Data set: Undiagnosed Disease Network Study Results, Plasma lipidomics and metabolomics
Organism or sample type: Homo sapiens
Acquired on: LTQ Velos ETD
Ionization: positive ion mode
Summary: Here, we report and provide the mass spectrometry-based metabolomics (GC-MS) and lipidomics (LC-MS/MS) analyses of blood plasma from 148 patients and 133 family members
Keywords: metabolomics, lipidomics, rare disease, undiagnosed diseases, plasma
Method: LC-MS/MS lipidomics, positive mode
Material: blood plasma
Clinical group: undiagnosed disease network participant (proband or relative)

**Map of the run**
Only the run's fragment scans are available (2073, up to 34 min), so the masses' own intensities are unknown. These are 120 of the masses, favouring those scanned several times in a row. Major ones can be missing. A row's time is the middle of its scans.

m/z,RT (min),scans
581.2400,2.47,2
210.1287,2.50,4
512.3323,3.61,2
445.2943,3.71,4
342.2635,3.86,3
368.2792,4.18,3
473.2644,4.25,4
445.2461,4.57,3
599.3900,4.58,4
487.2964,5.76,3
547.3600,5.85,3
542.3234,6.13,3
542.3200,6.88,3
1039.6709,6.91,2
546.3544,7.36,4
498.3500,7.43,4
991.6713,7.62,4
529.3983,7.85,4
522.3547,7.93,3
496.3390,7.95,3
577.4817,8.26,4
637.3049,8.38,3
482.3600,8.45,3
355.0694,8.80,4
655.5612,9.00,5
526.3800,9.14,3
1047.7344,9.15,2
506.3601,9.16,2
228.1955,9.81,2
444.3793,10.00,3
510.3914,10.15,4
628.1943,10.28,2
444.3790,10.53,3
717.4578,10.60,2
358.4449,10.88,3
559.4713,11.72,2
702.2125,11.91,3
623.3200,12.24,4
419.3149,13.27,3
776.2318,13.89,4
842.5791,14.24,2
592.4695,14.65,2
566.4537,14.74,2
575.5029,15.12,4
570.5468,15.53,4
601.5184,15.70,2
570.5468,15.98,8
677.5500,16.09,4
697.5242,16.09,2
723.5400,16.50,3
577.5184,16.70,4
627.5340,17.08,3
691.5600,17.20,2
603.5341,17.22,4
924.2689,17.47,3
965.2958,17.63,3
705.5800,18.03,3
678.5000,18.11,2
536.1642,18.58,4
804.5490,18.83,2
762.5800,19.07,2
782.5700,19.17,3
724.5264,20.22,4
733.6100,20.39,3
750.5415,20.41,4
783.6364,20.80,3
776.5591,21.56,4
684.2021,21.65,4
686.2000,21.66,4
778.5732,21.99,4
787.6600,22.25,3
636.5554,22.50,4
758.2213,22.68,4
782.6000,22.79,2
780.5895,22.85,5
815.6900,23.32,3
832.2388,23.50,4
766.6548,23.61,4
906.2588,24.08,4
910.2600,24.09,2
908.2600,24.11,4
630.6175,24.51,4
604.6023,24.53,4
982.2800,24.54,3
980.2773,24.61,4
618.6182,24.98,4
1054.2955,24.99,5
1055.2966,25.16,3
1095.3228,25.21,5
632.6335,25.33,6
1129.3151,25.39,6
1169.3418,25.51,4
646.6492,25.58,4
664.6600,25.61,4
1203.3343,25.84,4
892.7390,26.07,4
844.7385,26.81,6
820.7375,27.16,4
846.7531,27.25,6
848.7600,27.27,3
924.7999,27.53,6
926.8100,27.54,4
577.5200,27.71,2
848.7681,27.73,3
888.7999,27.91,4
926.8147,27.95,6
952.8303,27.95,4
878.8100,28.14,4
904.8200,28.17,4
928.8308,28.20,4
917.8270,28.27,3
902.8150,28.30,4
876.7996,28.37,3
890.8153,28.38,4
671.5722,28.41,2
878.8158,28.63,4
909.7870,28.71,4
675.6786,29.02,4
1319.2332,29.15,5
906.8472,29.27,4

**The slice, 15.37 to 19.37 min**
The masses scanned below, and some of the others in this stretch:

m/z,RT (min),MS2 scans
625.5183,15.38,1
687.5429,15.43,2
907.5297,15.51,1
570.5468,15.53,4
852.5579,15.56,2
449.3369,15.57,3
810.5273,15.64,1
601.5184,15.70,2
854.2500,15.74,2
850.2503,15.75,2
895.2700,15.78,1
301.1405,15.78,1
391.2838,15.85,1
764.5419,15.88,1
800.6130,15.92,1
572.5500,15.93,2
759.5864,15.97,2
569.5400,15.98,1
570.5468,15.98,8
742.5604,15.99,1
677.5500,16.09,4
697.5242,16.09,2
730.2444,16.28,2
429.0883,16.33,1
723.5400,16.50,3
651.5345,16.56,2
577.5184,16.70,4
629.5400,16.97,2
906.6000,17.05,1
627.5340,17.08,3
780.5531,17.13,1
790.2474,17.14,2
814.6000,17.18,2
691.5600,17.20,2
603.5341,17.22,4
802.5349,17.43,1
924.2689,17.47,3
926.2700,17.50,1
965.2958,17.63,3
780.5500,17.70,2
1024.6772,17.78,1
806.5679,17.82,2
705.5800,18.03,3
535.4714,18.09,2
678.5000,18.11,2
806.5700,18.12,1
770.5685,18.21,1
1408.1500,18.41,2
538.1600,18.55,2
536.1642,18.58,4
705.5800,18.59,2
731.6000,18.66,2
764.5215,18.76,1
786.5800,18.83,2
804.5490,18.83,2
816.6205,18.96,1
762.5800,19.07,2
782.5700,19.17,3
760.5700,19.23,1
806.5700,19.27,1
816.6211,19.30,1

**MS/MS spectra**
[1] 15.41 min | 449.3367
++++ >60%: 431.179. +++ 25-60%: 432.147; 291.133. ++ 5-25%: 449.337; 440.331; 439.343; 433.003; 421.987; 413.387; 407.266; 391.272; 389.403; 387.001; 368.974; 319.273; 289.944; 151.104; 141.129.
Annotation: Tentative composition C26H45N2O4+. This scan alone may not settle the call. Some main peaks are unassigned, so the spectrum may be mixed.

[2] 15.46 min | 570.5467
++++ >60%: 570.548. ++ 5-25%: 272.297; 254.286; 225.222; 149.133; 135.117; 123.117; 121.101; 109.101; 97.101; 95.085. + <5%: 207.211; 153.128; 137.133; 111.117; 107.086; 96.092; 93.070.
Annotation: Fragments with one fitting formula: 153.128 C10H17O+, 149.133 C11H17+, 137.133 C10H17+, 135.117 C10H15+, 123.117 C9H15+, 121.101 C9H13+, 111.117 C8H15+, 109.101 C8H13+, 107.086 C8H11+, 97.101 C7H13+, 95.085 C7H11+, 93.070 C7H9+. No formula scored well. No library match.

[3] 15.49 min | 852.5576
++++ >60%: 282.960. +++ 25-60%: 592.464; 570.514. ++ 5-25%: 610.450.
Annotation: Tentative composition C43H83NO13P+. This ion alone may not settle the call. Some main peaks are unassigned, so the spectrum may be mixed.

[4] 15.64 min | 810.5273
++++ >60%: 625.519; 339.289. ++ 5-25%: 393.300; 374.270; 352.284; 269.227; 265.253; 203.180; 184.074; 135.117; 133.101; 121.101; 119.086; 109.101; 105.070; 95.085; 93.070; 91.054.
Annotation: Level 3: PS 38:5 | C44H76NO10P | [M+H]+.
Assigned peaks:
91.054 = C7H7+
93.070 = C7H9+
95.085 = C7H11+
105.070 = C8H9+
109.101 = C8H13+
119.086 = C9H11+
121.101 = C9H13+
133.101 = C10H13+
135.117 = C10H15+
203.180 = C15H23+
265.253 = C18H33O+
269.227 = C20H29+
339.289 = C21H39O3+
352.284 = C21H38NO3+
374.270 = C23H36NO3+
393.300 = C24H41O4+

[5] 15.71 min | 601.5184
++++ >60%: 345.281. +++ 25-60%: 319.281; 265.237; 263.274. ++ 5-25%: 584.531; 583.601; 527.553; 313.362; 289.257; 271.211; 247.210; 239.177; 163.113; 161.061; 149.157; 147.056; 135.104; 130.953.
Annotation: Tentative composition C39H69O4+. Some main peaks are unassigned, so the spectrum may be mixed.

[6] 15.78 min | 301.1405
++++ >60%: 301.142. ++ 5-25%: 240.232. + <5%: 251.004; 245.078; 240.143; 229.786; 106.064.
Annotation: Ion C16H22NaO4+, likely [M+Na]+ of C16H22O4; structure open.

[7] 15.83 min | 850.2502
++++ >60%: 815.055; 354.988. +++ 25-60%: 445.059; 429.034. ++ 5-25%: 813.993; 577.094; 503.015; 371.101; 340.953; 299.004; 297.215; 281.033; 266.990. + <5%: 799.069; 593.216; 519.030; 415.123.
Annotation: Reads as siloxane background ion. This scan alone may not settle the call. Confidence 0.93.

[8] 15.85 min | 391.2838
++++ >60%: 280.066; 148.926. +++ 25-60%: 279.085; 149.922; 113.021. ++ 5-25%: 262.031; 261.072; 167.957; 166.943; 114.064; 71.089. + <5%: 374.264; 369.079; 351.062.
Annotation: Tentative composition C24H39O4+. This scan alone may not settle the call. Some main peaks are unassigned, so the spectrum may be mixed.

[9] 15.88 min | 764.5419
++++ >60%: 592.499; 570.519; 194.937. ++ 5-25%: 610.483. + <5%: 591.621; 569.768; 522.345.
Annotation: Tentative composition C40H79NO10P+. This scan alone may not settle the call.

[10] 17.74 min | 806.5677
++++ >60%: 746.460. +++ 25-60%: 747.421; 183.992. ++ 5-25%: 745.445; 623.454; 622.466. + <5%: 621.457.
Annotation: Tentative composition C46H81NO8P+. Some main peaks are unassigned, so the spectrum may be mixed.

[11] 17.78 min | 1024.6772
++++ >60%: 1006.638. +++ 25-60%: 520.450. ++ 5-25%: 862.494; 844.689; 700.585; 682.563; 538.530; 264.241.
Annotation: Tentative composition C52H98NO18+. This scan alone may not settle the call.

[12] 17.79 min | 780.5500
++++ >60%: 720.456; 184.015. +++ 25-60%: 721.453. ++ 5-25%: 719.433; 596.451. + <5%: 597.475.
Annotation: Ion C44H79NO8P+, likely [M+H]+ of C44H78NO8P; structure open.

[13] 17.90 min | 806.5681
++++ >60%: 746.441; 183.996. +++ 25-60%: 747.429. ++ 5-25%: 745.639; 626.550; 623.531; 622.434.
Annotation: Tentative composition C46H81NO8P+. This scan alone may not settle the call. Some main peaks are unassigned, so the spectrum may be mixed.

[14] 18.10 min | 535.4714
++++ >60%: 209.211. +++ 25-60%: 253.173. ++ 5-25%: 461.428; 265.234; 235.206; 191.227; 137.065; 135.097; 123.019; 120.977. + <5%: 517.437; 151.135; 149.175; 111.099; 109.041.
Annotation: Composition C34H63O4+; not identified further. This scan alone may not settle the call. Some main peaks are unassigned, so the spectrum may be mixed.

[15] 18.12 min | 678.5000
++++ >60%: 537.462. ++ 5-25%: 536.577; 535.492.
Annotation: Tentative composition C44H69ClNO2+. This scan alone may not settle the call.

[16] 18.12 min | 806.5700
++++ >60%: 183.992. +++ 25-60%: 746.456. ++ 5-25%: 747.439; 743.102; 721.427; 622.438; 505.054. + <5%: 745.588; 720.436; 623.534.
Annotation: Tentative composition C46H81NO8P+. This scan alone may not settle the call. Confidence 0.76.
Assigned peaks:
183.992 = C7H5O4P+•

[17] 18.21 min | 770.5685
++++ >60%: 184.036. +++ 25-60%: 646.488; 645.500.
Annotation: Tentative composition C43H81NO8P+.
Assigned peaks:
184.036 = C4H11NO5P+
645.500 = C40H70O4P+

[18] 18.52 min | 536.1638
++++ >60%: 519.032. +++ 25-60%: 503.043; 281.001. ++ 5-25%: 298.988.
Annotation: Reads as siloxane background ion. This scan alone may not settle the call. Confidence 0.93.

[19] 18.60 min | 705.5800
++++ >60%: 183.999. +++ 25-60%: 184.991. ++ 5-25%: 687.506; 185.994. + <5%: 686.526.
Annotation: Tentative composition C40H82O7P+. This scan alone may not settle the call.

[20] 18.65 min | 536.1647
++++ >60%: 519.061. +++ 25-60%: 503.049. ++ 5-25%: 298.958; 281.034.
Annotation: Reads as siloxane background ion. This scan alone may not settle the call. Confidence 0.93.

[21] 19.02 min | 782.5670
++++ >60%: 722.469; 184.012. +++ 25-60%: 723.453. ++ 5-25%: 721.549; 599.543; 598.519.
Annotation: Tentative composition C44H81NO8P+. This scan alone may not settle the call. Some main peaks are unassigned, so the spectrum may be mixed.

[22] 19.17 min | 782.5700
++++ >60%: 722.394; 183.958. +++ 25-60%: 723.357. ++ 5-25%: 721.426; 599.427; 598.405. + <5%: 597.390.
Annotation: Tentative composition C44H81NO8P+. This scan alone may not settle the call. Some main peaks are unassigned, so the spectrum may be mixed.

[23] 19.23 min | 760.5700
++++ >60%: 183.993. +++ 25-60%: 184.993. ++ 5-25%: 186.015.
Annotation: Tentative composition C45H78NO8+. This scan alone may not settle the call. Some main peaks are unassigned, so the spectrum may be mixed.

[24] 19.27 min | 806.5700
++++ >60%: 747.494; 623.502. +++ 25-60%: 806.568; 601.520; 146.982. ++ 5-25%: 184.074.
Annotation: Probably PC 36:3, C44H82NO8P, as [M+Na]+. Confidence 0.84.
Assigned peaks:
146.982 = C2H5NaO4P+
601.520 = C39H69O4+
747.494 = C41H73NaO8P+ (C3H9N lost)
806.568 = precursor

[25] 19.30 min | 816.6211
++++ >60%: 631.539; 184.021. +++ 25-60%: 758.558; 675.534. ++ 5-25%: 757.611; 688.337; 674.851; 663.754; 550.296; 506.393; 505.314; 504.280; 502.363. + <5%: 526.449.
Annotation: Tentative composition C44H87N3O8P+. This ion alone may not settle the call.

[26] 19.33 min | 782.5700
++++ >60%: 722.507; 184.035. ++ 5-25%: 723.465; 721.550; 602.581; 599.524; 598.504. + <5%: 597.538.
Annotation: Tentative composition C44H81NO8P+. This scan alone may not settle the call.

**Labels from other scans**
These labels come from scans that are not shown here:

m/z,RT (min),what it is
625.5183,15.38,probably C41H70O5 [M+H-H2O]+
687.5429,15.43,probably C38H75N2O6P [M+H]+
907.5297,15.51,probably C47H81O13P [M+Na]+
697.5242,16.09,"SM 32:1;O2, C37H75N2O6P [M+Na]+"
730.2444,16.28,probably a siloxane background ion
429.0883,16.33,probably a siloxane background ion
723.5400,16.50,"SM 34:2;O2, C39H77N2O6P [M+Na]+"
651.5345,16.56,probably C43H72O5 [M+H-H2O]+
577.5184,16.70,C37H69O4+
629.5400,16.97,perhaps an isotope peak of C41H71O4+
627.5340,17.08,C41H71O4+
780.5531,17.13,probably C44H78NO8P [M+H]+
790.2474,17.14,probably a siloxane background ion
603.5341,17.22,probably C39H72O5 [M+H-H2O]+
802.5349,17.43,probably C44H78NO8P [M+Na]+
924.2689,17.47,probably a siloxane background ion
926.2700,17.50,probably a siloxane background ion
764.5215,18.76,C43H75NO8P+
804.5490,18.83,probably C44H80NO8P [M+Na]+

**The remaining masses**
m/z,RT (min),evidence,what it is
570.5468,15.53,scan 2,unassigned
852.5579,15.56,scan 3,tentatively C43H83NO13P+ (the spectrum may be mixed)
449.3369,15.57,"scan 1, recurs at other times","tentatively C26H45N2O4+ (the spectrum may be mixed) (perhaps background, or a peak's tail)"
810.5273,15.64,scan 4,"PS 38:5, C44H76NO10P [M+H]+"
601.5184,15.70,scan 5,tentatively C39H69O4+ (the spectrum may be mixed)
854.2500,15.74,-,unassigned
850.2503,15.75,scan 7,probably a siloxane background ion
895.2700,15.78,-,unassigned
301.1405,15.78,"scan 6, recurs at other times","probably C16H22O4 [M+Na]+ (perhaps background, or a peak's tail)"
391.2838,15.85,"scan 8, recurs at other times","tentatively C24H39O4+ (the spectrum may be mixed) (perhaps background, or a peak's tail)"
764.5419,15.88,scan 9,tentatively C40H79NO10P+
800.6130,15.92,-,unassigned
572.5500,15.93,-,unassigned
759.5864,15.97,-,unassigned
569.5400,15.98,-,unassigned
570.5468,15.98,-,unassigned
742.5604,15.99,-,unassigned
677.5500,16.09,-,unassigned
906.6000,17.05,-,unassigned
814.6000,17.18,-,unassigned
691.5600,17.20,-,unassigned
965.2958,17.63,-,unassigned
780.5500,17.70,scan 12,probably C44H78NO8P [M+H]+
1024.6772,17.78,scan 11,tentatively C52H98NO18+
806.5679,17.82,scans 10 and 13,tentatively C46H81NO8P+ (the spectrum may be mixed)
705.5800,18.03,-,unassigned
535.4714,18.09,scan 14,probably C34H63O4+ (the spectrum may be mixed)
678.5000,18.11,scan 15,tentatively C44H69ClNO2+
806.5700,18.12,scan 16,tentatively C46H81NO8P+
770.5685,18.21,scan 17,tentatively C43H81NO8P+
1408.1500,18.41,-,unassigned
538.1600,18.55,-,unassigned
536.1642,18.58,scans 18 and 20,probably a siloxane background ion
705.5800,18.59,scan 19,tentatively C40H82O7P+
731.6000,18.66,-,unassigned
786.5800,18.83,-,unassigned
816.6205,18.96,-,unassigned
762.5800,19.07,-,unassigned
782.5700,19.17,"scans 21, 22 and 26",tentatively C44H81NO8P+ (the spectrum may be mixed)
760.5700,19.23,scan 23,tentatively C45H78NO8+ (the spectrum may be mixed)
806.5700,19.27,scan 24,"likely PC 36:3, C44H82NO8P [M+Na]+"
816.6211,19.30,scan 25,tentatively C44H87N3O8P+